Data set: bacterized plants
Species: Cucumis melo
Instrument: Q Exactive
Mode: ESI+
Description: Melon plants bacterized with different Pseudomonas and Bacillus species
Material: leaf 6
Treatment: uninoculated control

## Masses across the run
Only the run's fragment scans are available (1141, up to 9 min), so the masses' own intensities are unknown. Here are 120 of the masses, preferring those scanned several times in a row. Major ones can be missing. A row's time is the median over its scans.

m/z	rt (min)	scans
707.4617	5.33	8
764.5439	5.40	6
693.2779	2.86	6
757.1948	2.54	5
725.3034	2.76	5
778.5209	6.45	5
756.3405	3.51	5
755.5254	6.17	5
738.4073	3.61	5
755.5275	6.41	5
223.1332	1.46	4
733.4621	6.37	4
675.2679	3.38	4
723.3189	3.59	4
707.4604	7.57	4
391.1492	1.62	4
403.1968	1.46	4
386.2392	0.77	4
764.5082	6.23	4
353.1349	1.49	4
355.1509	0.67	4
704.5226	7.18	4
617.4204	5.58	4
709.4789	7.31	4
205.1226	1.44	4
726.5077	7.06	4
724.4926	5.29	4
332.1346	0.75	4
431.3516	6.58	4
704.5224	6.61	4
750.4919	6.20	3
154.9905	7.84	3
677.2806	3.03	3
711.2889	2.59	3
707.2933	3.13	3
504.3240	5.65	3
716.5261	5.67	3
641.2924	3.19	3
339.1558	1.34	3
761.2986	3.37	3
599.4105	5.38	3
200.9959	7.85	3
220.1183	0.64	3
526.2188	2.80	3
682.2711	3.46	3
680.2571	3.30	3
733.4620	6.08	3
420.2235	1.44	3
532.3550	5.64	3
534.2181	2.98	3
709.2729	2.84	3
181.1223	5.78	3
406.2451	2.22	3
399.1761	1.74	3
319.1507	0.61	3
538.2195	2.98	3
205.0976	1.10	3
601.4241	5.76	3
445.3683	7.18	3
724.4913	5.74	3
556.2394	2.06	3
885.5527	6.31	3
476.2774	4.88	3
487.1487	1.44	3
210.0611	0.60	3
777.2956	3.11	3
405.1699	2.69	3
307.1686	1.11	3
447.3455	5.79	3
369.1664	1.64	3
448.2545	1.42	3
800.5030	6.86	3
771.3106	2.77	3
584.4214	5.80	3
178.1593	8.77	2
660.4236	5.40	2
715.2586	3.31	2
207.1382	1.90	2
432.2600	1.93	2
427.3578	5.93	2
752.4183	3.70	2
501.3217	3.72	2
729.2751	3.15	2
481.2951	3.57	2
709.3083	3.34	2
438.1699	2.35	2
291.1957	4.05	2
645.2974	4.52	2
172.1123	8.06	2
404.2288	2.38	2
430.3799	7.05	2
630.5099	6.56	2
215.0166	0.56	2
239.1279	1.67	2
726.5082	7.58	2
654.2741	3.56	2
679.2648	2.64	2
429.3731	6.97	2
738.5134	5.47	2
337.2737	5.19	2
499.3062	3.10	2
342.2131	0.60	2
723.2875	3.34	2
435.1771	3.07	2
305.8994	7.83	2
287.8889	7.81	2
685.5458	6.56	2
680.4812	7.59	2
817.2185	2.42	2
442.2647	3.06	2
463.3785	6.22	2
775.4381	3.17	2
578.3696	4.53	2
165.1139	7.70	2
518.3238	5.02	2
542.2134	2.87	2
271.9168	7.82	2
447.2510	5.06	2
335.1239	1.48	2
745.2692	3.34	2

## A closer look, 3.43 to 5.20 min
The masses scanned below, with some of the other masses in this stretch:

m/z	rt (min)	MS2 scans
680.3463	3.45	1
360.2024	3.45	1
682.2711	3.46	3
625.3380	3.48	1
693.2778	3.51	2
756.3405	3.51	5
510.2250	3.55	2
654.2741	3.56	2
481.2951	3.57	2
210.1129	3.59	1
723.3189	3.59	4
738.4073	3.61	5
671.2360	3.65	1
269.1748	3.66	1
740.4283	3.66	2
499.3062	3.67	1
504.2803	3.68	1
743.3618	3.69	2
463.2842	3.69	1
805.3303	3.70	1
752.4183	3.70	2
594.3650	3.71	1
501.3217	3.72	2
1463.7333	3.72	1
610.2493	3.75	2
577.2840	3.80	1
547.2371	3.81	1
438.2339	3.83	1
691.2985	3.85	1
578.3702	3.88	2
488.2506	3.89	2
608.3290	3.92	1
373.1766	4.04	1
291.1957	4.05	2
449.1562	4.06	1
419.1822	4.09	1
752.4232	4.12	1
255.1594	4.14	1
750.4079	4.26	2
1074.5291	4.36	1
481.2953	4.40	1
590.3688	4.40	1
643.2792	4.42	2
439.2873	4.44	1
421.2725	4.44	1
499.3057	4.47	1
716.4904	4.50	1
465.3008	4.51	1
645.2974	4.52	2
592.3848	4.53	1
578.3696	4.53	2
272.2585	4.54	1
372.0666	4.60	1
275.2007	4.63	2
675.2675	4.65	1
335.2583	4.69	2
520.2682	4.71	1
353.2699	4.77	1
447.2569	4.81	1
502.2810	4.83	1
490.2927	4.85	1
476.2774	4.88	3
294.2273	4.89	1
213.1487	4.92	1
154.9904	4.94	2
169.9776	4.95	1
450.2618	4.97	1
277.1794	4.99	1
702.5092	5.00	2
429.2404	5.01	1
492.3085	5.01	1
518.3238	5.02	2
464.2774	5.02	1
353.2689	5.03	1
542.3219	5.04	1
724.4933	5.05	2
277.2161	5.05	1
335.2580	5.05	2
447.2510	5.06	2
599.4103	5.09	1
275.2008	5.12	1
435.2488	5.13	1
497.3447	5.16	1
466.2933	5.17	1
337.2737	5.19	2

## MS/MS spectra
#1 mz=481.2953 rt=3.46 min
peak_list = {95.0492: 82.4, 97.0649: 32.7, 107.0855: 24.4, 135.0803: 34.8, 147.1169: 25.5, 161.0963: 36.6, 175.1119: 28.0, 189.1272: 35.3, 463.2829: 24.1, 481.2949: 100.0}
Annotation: Ion formula C30H41O5+; adduct and structure open. Confidence 1.00. Class: Steroids and steroid derivatives. Possibly formed in the source.
Peaks:
- m/z 95.0492 C6H7O+
- m/z 97.0649 C6H9O+
- m/z 107.0855 C8H11+
- m/z 135.0803 C9H11O+
- m/z 147.1169 C11H15+
- m/z 161.0963 C11H13O+
- m/z 175.1119 C12H15O+
- m/z 189.1272 C13H17O+
- m/z 463.2829 C30H39O4+ loss of H2O
- m/z 481.2949 C30H41O5+ precursor

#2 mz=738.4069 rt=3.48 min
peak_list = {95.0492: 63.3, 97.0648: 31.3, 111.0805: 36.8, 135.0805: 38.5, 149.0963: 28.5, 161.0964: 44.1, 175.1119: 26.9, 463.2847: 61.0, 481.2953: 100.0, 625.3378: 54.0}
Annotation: Tentative: Cucurbitacin B 2-O-beta-D-glucoside (C38H56O13, [M+NH4]+), CC(=O)OC(C)(C)C=CC(=O)C(C)(O)C1C(O)CC2(C)C3CC=C4C(CC(OC5OC(CO)C(O)C(O)C5O)C(=O)C4(C)C)C3(C)C(=O)CC12C, or a close isomer. Belongs to Lipids and lipid-like molecules > Steroids and steroid derivatives.
Peaks:
- m/z 95.0492 C6H7O+
- m/z 97.0648 C6H9O+
- m/z 111.0805 C7H11O+
- m/z 135.0805 C9H11O+
- m/z 149.0963 C10H13O+
- m/z 161.0964 C11H13O+
- m/z 175.1119 C12H15O+
- m/z 481.2953 C30H41O5+

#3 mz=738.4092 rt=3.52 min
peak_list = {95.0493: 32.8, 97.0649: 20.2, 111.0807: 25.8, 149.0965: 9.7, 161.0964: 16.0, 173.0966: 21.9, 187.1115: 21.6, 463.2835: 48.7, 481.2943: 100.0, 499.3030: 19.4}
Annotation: Tentative: Cucurbitacin B 2-O-beta-D-glucoside (C38H56O13, [M+NH4]+), CC(=O)OC(C)(C)C=CC(=O)C(C)(O)C1C(O)CC2(C)C3CC=C4C(CC(OC5OC(CO)C(O)C(O)C5O)C(=O)C4(C)C)C3(C)C(=O)CC12C, or a close isomer. (Lipids and lipid-like molecules > Steroids and steroid derivatives).
Peaks:
- m/z 95.0493 C6H7O+
- m/z 97.0649 C6H9O+
- m/z 111.0807 C7H11O+
- m/z 149.0965 C10H13O+
- m/z 161.0964 C11H13O+
- m/z 187.1115 C13H15O+
- m/z 481.2943 C30H41O5+

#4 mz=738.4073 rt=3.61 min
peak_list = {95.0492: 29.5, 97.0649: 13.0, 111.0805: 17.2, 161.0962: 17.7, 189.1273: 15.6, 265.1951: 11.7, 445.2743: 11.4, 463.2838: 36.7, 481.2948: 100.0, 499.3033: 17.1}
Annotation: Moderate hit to Cucurbitacin B 2-O-beta-D-glucoside, CC(=O)OC(C)(C)C=CC(=O)C(C)(O)C1C(O)CC2(C)C3CC=C4C(CC(OC5OC(CO)C(O)C(O)C5O)C(=O)C4(C)C)C3(C)C(=O)CC12C; C38H56O13 as [M+NH4]+. The formula is firmer than the structure. (Lipids and lipid-like molecules / Steroids and steroid derivatives).
Peaks:
- m/z 95.0492 C6H7O+
- m/z 97.0649 C6H9O+
- m/z 111.0805 C7H11O+
- m/z 161.0962 C11H13O+
- m/z 189.1273 C13H17O+
- m/z 265.1951 C20H25+
- m/z 481.2948 C30H41O5+

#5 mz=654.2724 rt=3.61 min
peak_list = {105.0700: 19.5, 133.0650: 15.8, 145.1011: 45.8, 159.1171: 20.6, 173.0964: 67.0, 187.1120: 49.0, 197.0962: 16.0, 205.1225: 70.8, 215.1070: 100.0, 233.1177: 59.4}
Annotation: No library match. Formula: undetermined. Small ions: 159.1171 C12H15+, 145.1011 C11H13+, 105.0700 C8H9+.

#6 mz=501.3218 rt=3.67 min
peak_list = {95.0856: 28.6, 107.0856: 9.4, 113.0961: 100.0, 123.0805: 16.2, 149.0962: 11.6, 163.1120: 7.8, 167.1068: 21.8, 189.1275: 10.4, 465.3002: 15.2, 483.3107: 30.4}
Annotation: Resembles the [M+H-H2O]+ spectrum of Cucurbitacin IIb (CC(C)(O)CCC(=O)C(C)(O)C1C(O)CC2(C)C3CC=C4C(CC(O)C(O)C4(C)C)C3(C)C(=O)CC12C, m/z 503.3367); the precursor differs by -H2. That gives C30H45O6+. The formula is firmer than the structure.
Peaks:
- m/z 95.0856 C7H11+
- m/z 107.0856 C8H11+
- m/z 113.0961 C7H13O+
- m/z 123.0805 C8H11O+
- m/z 149.0962 C10H13O+
- m/z 163.1120 C11H15O+
- m/z 167.1068 C10H15O2+
- m/z 189.1275 C13H17O+
- m/z 465.3002 C30H41O4+ loss of 2 H2O
- m/z 483.3107 C30H43O5+ loss of H2O

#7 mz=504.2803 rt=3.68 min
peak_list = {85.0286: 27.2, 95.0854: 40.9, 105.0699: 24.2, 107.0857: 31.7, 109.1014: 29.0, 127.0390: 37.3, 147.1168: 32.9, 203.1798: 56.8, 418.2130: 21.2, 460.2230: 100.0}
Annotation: C24H42NO10+; most likely C24H38O10 as [M+NH4]+. No structure assigned. Confidence 0.96.
Peaks:
- m/z 85.0286 C4H5O2+
- m/z 95.0854 C7H11+
- m/z 105.0699 C8H9+
- m/z 107.0857 C8H11+
- m/z 109.1014 C8H13+
- m/z 127.0390 C6H7O3+
- m/z 147.1168 C11H15+
- m/z 203.1798 C15H23+

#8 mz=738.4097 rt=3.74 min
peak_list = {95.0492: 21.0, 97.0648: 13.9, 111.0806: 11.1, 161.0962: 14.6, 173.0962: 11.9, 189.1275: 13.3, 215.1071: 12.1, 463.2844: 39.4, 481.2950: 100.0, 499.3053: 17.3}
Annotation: Tentative: Cucurbitacin B 2-O-beta-D-glucoside (C38H56O13, [M+NH4]+), CC(=O)OC(C)(C)C=CC(=O)C(C)(O)C1C(O)CC2(C)C3CC=C4C(CC(OC5OC(CO)C(O)C(O)C5O)C(=O)C4(C)C)C3(C)C(=O)CC12C, or a close isomer. (Lipids and lipid-like molecules / Steroids and steroid derivatives).
Peaks:
- m/z 95.0492 C6H7O+
- m/z 97.0648 C6H9O+
- m/z 111.0806 C7H11O+
- m/z 161.0962 C11H13O+
- m/z 189.1275 C13H17O+
- m/z 481.2950 C30H41O5+
- m/z 499.3053 C30H43O6+

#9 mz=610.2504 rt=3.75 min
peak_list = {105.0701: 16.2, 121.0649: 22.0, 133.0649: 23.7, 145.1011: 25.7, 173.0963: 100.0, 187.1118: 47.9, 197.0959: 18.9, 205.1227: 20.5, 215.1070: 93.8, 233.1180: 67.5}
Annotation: C29H40NO13+; most likely C29H36O13 as [M+NH4]+. No structure assigned. Confidence 0.81.
Peaks:
- m/z 105.0701 C8H9+
- m/z 121.0649 C8H9O+
- m/z 133.0649 C9H9O+
- m/z 145.1011 C11H13+
- m/z 173.0963 C12H13O+
- m/z 187.1118 C13H15O+
- m/z 197.0959 C14H13O+
- m/z 205.1227 C13H17O2+
- m/z 215.1070 C14H15O2+
- m/z 233.1180 C14H17O3+

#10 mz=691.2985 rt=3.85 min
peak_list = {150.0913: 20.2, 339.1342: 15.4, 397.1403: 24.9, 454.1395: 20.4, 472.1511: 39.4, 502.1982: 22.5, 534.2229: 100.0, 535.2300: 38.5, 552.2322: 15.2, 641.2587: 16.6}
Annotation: Best ion formula, uncertain: C36H43N4O10+. Confidence 0.59.
Peaks:
- m/z 150.0913 C9H12NO+
- m/z 339.1342 C19H19N2O4+
- m/z 397.1403 C21H21N2O6+
- m/z 454.1395 C26H20N3O5+
- m/z 472.1511 C26H22N3O6+
- m/z 502.1982 C28H28N3O6+
- m/z 534.2229 C29H32N3O7+
- m/z 535.2300 C26H35N2O10+
- m/z 641.2587 C35H37N4O8+

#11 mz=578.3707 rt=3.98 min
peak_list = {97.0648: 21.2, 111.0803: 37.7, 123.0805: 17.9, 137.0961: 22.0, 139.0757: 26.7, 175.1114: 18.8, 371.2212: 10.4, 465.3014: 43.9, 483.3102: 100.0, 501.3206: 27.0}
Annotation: Level 3: C32H48O8 | [M+NH4]+ | Cucurbitacin q1 or isomer | CC(=O)OC(C)(C)C=CC(=O)C(C)(O)C1C(O)CC2(C)C3CC=C4C(CC(O)C(O)C4(C)C)C3(C)C(=O)CC12C.
Peaks:
- m/z 97.0648 C6H9O+
- m/z 111.0803 C7H11O+
- m/z 123.0805 C8H11O+
- m/z 137.0961 C9H13O+
- m/z 139.0757 C8H11O2+
- m/z 465.3014 C30H41O4+
- m/z 483.3102 C30H43O5+
- m/z 501.3206 C30H45O6+ loss of C2H7NO2

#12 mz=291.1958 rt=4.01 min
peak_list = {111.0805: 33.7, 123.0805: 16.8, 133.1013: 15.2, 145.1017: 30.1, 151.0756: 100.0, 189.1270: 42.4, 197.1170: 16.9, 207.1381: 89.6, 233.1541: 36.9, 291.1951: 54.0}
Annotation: Ion formula C18H27O3+; adduct and structure open. Confidence 0.99.
Peaks:
- m/z 111.0805 C7H11O+
- m/z 123.0805 C8H11O+
- m/z 133.1013 C10H13+
- m/z 145.1017 C11H13+
- m/z 151.0756 C9H11O2+
- m/z 189.1270 C13H17O+
- m/z 197.1170 C11H17O3+ loss of C7H10
- m/z 207.1381 C13H19O2+ loss of C5H8O
- m/z 233.1541 C15H21O2+ loss of C3H6O
- m/z 291.1951 C18H27O3+ precursor

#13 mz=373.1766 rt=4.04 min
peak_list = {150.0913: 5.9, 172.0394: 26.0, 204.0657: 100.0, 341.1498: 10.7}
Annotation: Best ion formula, uncertain: C20H25N2O5+. Confidence 0.78.
Peaks:
- m/z 150.0913 C9H12NO+
- m/z 172.0394 C10H6NO2+
- m/z 204.0657 C11H10NO3+
- m/z 341.1498 C19H21N2O4+ loss of CH4O

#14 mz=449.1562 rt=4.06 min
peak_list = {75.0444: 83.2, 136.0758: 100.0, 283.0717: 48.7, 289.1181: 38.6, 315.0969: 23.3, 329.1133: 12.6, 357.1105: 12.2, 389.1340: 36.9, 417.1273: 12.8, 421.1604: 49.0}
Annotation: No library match. Formula: undetermined. Mass differences fit CO to 421.1604, C2H4O2 to 389.1340. Small ions: 136.0758 C8H10NO+, 75.0444 C3H7O2+.

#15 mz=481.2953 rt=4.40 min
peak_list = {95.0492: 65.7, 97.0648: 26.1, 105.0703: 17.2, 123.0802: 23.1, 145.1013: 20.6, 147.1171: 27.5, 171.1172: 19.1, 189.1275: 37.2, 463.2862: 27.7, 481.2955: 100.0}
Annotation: Ion formula C30H41O5+; adduct and structure open. Confidence 1.00. Class: Steroids and steroid derivatives.
Peaks:
- m/z 95.0492 C6H7O+
- m/z 97.0648 C6H9O+
- m/z 105.0703 C8H9+
- m/z 123.0802 C8H11O+
- m/z 145.1013 C11H13+
- m/z 147.1171 C11H15+
- m/z 171.1172 C13H15+
- m/z 189.1275 C13H17O+
- m/z 463.2862 C30H39O4+ loss of H2O
- m/z 481.2955 C30H41O5+ precursor

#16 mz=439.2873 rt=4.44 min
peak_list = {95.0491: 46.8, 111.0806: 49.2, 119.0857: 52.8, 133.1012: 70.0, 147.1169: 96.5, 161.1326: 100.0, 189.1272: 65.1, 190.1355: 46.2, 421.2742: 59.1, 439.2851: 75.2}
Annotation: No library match. Formula: undetermined. Small ions: 161.1326 C12H17+, 147.1169 C11H15+, 133.1012 C10H13+, 119.0857 C9H11+, 111.0806 C7H11O+, 95.0491 C6H7O+.

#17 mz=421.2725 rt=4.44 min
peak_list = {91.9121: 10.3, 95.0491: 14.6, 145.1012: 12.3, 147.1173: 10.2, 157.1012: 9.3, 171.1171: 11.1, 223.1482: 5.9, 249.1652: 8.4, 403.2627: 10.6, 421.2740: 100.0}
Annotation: Best ion formula, uncertain: C28H37O3+. This scan alone may not settle the call. Confidence 0.75.
Peaks:
- m/z 95.0491 C6H7O+
- m/z 145.1012 C11H13+
- m/z 147.1173 C11H15+
- m/z 157.1012 C12H13+
- m/z 171.1171 C13H15+
- m/z 223.1482 C17H19+
- m/z 403.2627 C28H35O2+ loss of H2O
- m/z 421.2740 C28H37O3+ precursor

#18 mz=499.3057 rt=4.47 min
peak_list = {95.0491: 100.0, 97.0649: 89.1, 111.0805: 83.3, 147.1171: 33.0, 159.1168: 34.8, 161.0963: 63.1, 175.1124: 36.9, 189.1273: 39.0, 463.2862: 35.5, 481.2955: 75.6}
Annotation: Ion formula C30H43O6+; adduct and structure open. Confidence 1.00. Class: Steroids and steroid derivatives.
Peaks:
- m/z 95.0491 C6H7O+
- m/z 97.0649 C6H9O+
- m/z 111.0805 C7H11O+
- m/z 147.1171 C11H15+
- m/z 159.1168 C12H15+
- m/z 161.0963 C11H13O+
- m/z 175.1124 C12H15O+
- m/z 189.1273 C13H17O+
- m/z 463.2862 C30H39O4+ loss of 2 H2O
- m/z 481.2955 C30H41O5+ loss of H2O

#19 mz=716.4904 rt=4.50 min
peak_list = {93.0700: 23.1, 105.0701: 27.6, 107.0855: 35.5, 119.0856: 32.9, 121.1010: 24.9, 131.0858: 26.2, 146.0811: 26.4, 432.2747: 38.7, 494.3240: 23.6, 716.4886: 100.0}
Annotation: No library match. Candidate ion formulas, none certain: C45H66NO6+, score 0.76. Under C45H66NO6+: peaks explained: 432.2747 C25H38NO5+, 146.0811 C6H12NO3+, 131.0858 C10H11+, 121.1010 C9H13+, 119.0856 C9H11+, 107.0855 C8H11+, 105.0701 C8H9+, 93.0700 C7H9+.

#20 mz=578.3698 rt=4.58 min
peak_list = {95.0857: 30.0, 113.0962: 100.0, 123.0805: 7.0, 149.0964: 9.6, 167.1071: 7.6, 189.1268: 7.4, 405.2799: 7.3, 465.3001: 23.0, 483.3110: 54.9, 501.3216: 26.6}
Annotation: [M+NH4]+ of C32H48O8. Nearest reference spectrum Dihydrocucurbitacin b, CC(=O)OC(C)(C)CCC(=O)C(C)(O)C1C(O)CC2(C)C3CC=C4C(CC(O)C(=O)C4(C)C)C3(C)C(=O)CC12C; the fit is partial, so an isomer is as likely.
Peaks:
- m/z 113.0962 C7H13O+
- m/z 167.1071 C10H15O2+
- m/z 189.1268 C13H17O+
- m/z 465.3001 C30H41O4+
- m/z 483.3110 C30H43O5+
- m/z 501.3216 C30H45O6+ loss of C2H7NO2

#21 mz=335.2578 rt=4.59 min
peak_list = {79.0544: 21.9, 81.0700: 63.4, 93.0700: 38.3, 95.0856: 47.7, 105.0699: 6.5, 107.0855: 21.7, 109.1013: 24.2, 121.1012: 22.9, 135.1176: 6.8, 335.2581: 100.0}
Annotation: Ion formula C21H35O3+; adduct and structure open. Confidence 1.00.
Peaks:
- m/z 79.0544 C6H7+
- m/z 81.0700 C6H9+
- m/z 93.0700 C7H9+
- m/z 95.0856 C7H11+
- m/z 105.0699 C8H9+
- m/z 107.0855 C8H11+
- m/z 109.1013 C8H13+
- m/z 121.1012 C9H13+
- m/z 135.1176 C10H15+
- m/z 335.2581 C21H35O3+ precursor

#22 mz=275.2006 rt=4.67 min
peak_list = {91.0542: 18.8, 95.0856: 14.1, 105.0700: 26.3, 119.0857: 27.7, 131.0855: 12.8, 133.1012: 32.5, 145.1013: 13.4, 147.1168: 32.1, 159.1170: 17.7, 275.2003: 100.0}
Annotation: Ion formula C18H27O2+; adduct and structure open. Confidence 1.00. Class: Fatty Acyls.
Peaks:
- m/z 91.0542 C7H7+
- m/z 95.0856 C7H11+
- m/z 105.0700 C8H9+
- m/z 119.0857 C9H11+
- m/z 131.0855 C10H11+
- m/z 133.1012 C10H13+
- m/z 145.1013 C11H13+
- m/z 147.1168 C11H15+
- m/z 159.1170 C12H15+
- m/z 275.2003 C18H27O2+ precursor

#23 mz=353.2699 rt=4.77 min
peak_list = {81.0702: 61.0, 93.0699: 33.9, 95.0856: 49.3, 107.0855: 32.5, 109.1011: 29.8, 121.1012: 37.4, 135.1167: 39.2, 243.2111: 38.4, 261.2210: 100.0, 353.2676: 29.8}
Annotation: Ion formula C21H37O4+; adduct and structure open. Confidence 1.00.
Peaks:
- m/z 81.0702 C6H9+
- m/z 93.0699 C7H9+
- m/z 95.0856 C7H11+
- m/z 107.0855 C8H11+
- m/z 109.1011 C8H13+
- m/z 121.1012 C9H13+
- m/z 135.1167 C10H15+
- m/z 243.2111 C18H27+
- m/z 261.2210 C18H29O+ loss of C3H8O3
- m/z 353.2676 C21H37O4+ precursor

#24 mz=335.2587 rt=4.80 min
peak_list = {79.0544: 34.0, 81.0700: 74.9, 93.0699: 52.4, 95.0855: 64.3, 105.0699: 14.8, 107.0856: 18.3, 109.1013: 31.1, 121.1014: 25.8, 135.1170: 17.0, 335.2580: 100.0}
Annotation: Ion formula C21H35O3+; adduct and structure open. Confidence 1.00.
Peaks:
- m/z 79.0544 C6H7+
- m/z 81.0700 C6H9+
- m/z 93.0699 C7H9+
- m/z 95.0855 C7H11+
- m/z 105.0699 C8H9+
- m/z 107.0856 C8H11+
- m/z 109.1013 C8H13+
- m/z 121.1014 C9H13+
- m/z 135.1170 C10H15+
- m/z 335.2580 C21H35O3+ precursor

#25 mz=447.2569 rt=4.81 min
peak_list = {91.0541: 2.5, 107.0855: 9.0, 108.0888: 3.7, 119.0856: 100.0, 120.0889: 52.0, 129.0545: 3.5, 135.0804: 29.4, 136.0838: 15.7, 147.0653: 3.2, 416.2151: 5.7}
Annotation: Best ion formula, uncertain: C25H36NO6+. The selected precursor is its M+1 isotope peak. Confidence 0.60.

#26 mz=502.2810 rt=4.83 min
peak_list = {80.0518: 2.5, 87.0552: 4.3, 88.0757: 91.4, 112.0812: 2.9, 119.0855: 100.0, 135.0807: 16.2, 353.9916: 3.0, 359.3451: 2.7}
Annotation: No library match. Candidate ion formulas, none certain: C28H40NO7+, score 0.48. Small ions: 135.0807 C9H11O+, 119.0855 C9H11+, 88.0757 C4H10NO+.

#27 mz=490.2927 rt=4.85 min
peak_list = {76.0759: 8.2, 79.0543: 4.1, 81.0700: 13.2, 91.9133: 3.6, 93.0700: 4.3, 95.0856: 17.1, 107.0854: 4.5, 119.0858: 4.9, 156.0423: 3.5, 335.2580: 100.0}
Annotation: Best ion formula, uncertain: C24H45NO7P+. Confidence 0.87. Class: Glycerophospholipids.
Peaks:
- m/z 76.0759 C3H10NO+
- m/z 79.0543 C6H7+
- m/z 81.0700 C6H9+
- m/z 93.0700 C7H9+
- m/z 95.0856 C7H11+
- m/z 107.0854 C8H11+
- m/z 119.0858 C9H11+
- m/z 335.2580 C21H35O3+

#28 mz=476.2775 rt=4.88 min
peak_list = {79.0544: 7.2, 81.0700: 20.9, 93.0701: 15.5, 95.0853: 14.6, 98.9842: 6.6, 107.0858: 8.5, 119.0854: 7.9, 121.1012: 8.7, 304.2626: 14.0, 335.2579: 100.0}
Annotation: [M+H]+ of LPE 18:3, C23H42NO7P (rule-based lipid annotation).
Peaks:
- m/z 79.0544 C6H7+
- m/z 81.0700 C6H9+
- m/z 93.0701 C7H9+
- m/z 95.0853 C7H11+
- m/z 98.9842 H4O4P+
- m/z 107.0858 C8H11+
- m/z 119.0854 C9H11+
- m/z 121.1012 C9H13+
- m/z 304.2626 C20H34NO+
- m/z 335.2579 C21H35O3+

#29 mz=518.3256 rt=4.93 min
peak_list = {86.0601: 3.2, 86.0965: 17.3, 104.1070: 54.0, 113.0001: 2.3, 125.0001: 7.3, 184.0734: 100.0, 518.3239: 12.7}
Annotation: Lipid: LPC 18:3 (C26H48NO7P, [M+H]+). Double-bond position and branching are not determined.
Peaks:
- m/z 86.0965 C5H12N+
- m/z 104.1070 C5H14NO+
- m/z 125.0001 C2H6O4P+
- m/z 184.0734 C5H15NO4P+
- m/z 518.3239 C26H49NO7P+ precursor

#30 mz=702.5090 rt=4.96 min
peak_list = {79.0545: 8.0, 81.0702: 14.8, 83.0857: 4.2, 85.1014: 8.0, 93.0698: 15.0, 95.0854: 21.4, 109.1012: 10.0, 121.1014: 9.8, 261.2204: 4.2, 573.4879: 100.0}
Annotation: Ion formula C38H73NO8P+; adduct and structure open. Confidence 0.99. Class: Glycerophospholipids.
Peaks:
- m/z 79.0545 C6H7+
- m/z 81.0702 C6H9+
- m/z 83.0857 C6H11+
- m/z 85.1014 C6H13+
- m/z 93.0698 C7H9+
- m/z 95.0854 C7H11+
- m/z 109.1012 C8H13+
- m/z 121.1014 C9H13+
- m/z 261.2204 C18H29O+
- m/z 573.4879 C37H65O4+

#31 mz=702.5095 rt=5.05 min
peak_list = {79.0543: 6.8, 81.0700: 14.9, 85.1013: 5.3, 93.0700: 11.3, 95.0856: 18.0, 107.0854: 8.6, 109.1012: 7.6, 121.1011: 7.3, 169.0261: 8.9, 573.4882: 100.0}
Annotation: Ion formula C38H73NO8P+; adduct and structure open. Confidence 0.99.
Peaks:
- m/z 79.0543 C6H7+
- m/z 81.0700 C6H9+
- m/z 85.1013 C6H13+
- m/z 93.0700 C7H9+
- m/z 95.0856 C7H11+
- m/z 107.0854 C8H11+
- m/z 109.1012 C8H13+
- m/z 121.1011 C9H13+
- m/z 169.0261 C4H10O5P+
- m/z 573.4882 C37H65O4+

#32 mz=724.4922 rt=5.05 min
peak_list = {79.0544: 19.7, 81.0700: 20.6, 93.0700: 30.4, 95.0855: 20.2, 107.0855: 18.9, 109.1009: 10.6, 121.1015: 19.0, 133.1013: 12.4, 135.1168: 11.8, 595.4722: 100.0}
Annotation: Ion formula C38H72NNaO8P+; adduct and structure open. This ion alone may not settle the call. Confidence 0.93.
Peaks:
- m/z 79.0544 C6H7+
- m/z 81.0700 C6H9+
- m/z 93.0700 C7H9+
- m/z 95.0855 C7H11+
- m/z 107.0855 C8H11+
- m/z 109.1009 C8H13+
- m/z 121.1015 C9H13+
- m/z 133.1013 C10H13+
- m/z 135.1168 C10H15+

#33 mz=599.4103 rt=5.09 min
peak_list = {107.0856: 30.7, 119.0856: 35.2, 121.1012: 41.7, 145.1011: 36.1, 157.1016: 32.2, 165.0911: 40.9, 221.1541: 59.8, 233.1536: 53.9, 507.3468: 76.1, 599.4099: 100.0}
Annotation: Best ion formula, uncertain: C40H55O4+. Confidence 0.79.
Peaks:
- m/z 107.0856 C8H11+
- m/z 119.0856 C9H11+
- m/z 121.1012 C9H13+
- m/z 145.1011 C11H13+
- m/z 157.1016 C12H13+
- m/z 165.0911 C10H13O2+
- m/z 221.1541 C14H21O2+
- m/z 233.1536 C15H21O2+
- m/z 507.3468 C33H47O4+ loss of C7H8
- m/z 599.4099 C40H55O4+ precursor

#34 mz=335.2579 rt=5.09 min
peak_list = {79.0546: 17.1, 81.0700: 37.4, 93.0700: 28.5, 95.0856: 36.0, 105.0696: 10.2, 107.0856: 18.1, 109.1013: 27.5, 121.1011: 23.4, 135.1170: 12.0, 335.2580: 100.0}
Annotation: Ion formula C21H35O3+; adduct and structure open. Confidence 1.00.
Peaks:
- m/z 79.0546 C6H7+
- m/z 81.0700 C6H9+
- m/z 93.0700 C7H9+
- m/z 95.0856 C7H11+
- m/z 105.0696 C8H9+
- m/z 107.0856 C8H11+
- m/z 109.1013 C8H13+
- m/z 121.1011 C9H13+
- m/z 135.1170 C10H15+
- m/z 335.2580 C21H35O3+ precursor

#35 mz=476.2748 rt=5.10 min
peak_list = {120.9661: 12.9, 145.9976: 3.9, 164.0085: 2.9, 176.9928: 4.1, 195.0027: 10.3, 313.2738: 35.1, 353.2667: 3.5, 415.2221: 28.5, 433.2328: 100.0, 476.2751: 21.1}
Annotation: C21H44NO7P, seen as [M+Na]+: LPE 16:0. The spectrum gives chain length, not branching or attachment site.
Peaks:
- m/z 145.9976 C2H6NNaO3P+
- m/z 164.0085 C2H8NNaO4P+
- m/z 176.9928 C3H7NaO5P+
- m/z 195.0027 C3H9NaO6P+
- m/z 313.2738 C19H37O3+
- m/z 353.2667 C19H38NaO4+
- m/z 415.2221 C19H37NaO6P+ loss of C2H7NO
- m/z 433.2328 C19H39NaO7P+ loss of C2H5N
- m/z 476.2751 C21H44NNaO7P+ precursor

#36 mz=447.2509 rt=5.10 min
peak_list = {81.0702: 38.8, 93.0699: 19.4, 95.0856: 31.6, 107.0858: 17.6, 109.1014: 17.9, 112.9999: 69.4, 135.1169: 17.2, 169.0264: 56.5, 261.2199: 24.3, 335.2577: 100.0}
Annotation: C22H40O7P+; most likely C22H39O7P as [M+H]+. No structure assigned. Confidence 0.97. Class: Glycerophospholipids.
Candidates for C22H39O7P [M+H]+, with the chance of each:
- CCC=CCC=CCC=CCCCCCCCC(=O)OCC(O)COP(=O)(O)OC (in silico), p=0.11
- CCC=CCC=CCC=CCCCCCCCC(=O)OC(CO)COP(=O)(O)OC (in silico), p=0.04
- something else, p=0.85
Peaks:
- m/z 81.0702 C6H9+
- m/z 93.0699 C7H9+
- m/z 95.0856 C7H11+
- m/z 107.0858 C8H11+
- m/z 109.1014 C8H13+
- m/z 112.9999 CH6O4P+
- m/z 135.1169 C10H15+
- m/z 169.0264 C4H10O5P+
- m/z 335.2577 C21H35O3+

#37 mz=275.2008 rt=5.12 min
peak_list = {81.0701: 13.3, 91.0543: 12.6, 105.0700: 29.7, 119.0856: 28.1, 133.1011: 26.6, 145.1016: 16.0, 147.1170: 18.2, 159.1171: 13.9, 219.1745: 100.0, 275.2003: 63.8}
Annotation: Ion formula C18H27O2+; adduct and structure open. Confidence 1.00.
Peaks:
- m/z 81.0701 C6H9+
- m/z 91.0543 C7H7+
- m/z 105.0700 C8H9+
- m/z 119.0856 C9H11+
- m/z 133.1011 C10H13+
- m/z 145.1016 C11H13+
- m/z 147.1170 C11H15+
- m/z 159.1171 C12H15+
- m/z 219.1745 C15H23O+ loss of C3H4O
- m/z 275.2003 C18H27O2+ precursor

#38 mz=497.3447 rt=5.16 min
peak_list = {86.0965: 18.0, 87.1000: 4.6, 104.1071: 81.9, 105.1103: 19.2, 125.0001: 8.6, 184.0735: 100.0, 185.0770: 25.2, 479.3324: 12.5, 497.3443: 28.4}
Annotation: Ion formula C24H51NO7P+; adduct and structure open. Confidence 0.95. Class: Glycerophospholipids. The selected precursor is its M+1 isotope peak.

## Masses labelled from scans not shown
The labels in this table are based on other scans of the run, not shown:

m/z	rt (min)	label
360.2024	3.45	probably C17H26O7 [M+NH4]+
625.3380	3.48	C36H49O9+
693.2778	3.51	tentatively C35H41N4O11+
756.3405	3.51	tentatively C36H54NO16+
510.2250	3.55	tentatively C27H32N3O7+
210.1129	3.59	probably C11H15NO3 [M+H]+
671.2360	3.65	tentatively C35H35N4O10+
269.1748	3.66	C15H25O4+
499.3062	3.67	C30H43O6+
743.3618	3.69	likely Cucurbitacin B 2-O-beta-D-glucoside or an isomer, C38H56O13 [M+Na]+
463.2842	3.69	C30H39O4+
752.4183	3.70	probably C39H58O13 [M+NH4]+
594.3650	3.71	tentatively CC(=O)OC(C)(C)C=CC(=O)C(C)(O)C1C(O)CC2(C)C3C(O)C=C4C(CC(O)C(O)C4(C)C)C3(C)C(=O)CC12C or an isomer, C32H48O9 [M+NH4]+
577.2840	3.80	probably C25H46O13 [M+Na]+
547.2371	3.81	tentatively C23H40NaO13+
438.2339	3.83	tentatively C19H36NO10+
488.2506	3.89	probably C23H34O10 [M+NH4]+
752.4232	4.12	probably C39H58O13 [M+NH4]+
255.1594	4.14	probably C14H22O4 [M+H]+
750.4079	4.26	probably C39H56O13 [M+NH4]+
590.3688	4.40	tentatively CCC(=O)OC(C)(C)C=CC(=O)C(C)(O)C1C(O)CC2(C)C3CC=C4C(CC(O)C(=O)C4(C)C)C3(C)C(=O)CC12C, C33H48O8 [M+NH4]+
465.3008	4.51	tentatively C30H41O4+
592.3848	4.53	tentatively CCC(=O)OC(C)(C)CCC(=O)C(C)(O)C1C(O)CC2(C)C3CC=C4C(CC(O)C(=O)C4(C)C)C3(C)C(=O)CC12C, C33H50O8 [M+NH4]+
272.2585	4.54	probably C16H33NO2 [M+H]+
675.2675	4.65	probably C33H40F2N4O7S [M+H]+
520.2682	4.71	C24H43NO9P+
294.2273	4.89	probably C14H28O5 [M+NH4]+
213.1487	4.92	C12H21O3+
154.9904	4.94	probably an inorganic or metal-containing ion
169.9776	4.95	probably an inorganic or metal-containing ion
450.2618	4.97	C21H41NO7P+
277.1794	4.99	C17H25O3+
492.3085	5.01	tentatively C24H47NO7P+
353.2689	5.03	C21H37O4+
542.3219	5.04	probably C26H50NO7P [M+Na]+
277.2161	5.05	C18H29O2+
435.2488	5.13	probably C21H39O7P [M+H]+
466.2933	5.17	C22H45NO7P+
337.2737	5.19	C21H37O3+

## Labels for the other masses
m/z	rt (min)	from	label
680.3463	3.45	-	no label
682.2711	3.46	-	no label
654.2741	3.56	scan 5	no label
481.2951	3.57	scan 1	C30H41O5+
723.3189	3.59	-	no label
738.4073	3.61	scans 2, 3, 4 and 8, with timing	probably [M+NH4]+ of the molecule that gives 743.3618 (likely Cucurbitacin B 2-O-beta-D-glucoside or an isomer)
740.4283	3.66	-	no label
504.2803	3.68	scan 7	probably C24H38O10 [M+NH4]+
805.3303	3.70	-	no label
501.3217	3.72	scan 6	C30H45O6+
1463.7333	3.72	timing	probably [2M+Na]+ of the molecule that gives 743.3618 (likely Cucurbitacin B 2-O-beta-D-glucoside or an isomer)
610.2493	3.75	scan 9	probably C29H36O13 [M+NH4]+
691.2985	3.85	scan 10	tentatively C36H43N4O10+
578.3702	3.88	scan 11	tentatively Cucurbitacin q1 or an isomer, C32H48O8 [M+NH4]+
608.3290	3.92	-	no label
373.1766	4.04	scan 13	tentatively C20H25N2O5+
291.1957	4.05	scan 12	C18H27O3+
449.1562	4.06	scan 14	no label
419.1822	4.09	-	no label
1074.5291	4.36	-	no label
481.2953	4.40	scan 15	C30H41O5+
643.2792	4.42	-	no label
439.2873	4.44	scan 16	no label
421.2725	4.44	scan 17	tentatively C28H37O3+
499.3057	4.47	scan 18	C30H43O6+
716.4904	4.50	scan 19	no label
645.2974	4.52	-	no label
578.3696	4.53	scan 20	tentatively Dihydrocucurbitacin b or an isomer, C32H48O8 [M+NH4]+
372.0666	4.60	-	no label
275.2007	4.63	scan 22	C18H27O2+
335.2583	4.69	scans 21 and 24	C21H35O3+
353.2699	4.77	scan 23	C21H37O4+
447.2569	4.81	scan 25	perhaps an isotope peak of C25H36NO6+
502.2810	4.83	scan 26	no label
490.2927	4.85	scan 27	tentatively C24H45NO7P+
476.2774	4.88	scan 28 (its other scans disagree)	LPE 18:3, C23H42NO7P [M+H]+
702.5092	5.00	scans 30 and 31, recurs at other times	C38H73NO8P+ (perhaps background, or a peak's tail)
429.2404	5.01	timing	probably [M+H-H2O]+ of the molecule that gives 447.2510 (C22H39O7P)
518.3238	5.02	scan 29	LPC 18:3, C26H48NO7P [M+H]+
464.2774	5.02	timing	probably [M+NH4]+ of the molecule that gives 447.2510 (C22H39O7P)
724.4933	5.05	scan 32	probably C38H72NNaO8P+
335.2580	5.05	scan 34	C21H35O3+
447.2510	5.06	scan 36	probably C22H39O7P [M+H]+
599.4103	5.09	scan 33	tentatively C40H55O4+
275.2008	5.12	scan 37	C18H27O2+
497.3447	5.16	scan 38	perhaps an isotope peak of C24H51NO7P+

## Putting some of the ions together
- At 3.69 min, 3 masses probably come from one molecule, likely Cucurbitacin B 2-O-beta-D-glucoside or an isomer (C38H56O13): 743.3618 [M+Na]+, 738.4073 [M+NH4]+ and 1463.7333 [2M+Na]+.
- At 5.06 min, 3 masses probably come from one molecule, C22H39O7P: 447.2510 [M+H]+, 464.2774 [M+NH4]+ and 429.2404 [M+H-H2O]+.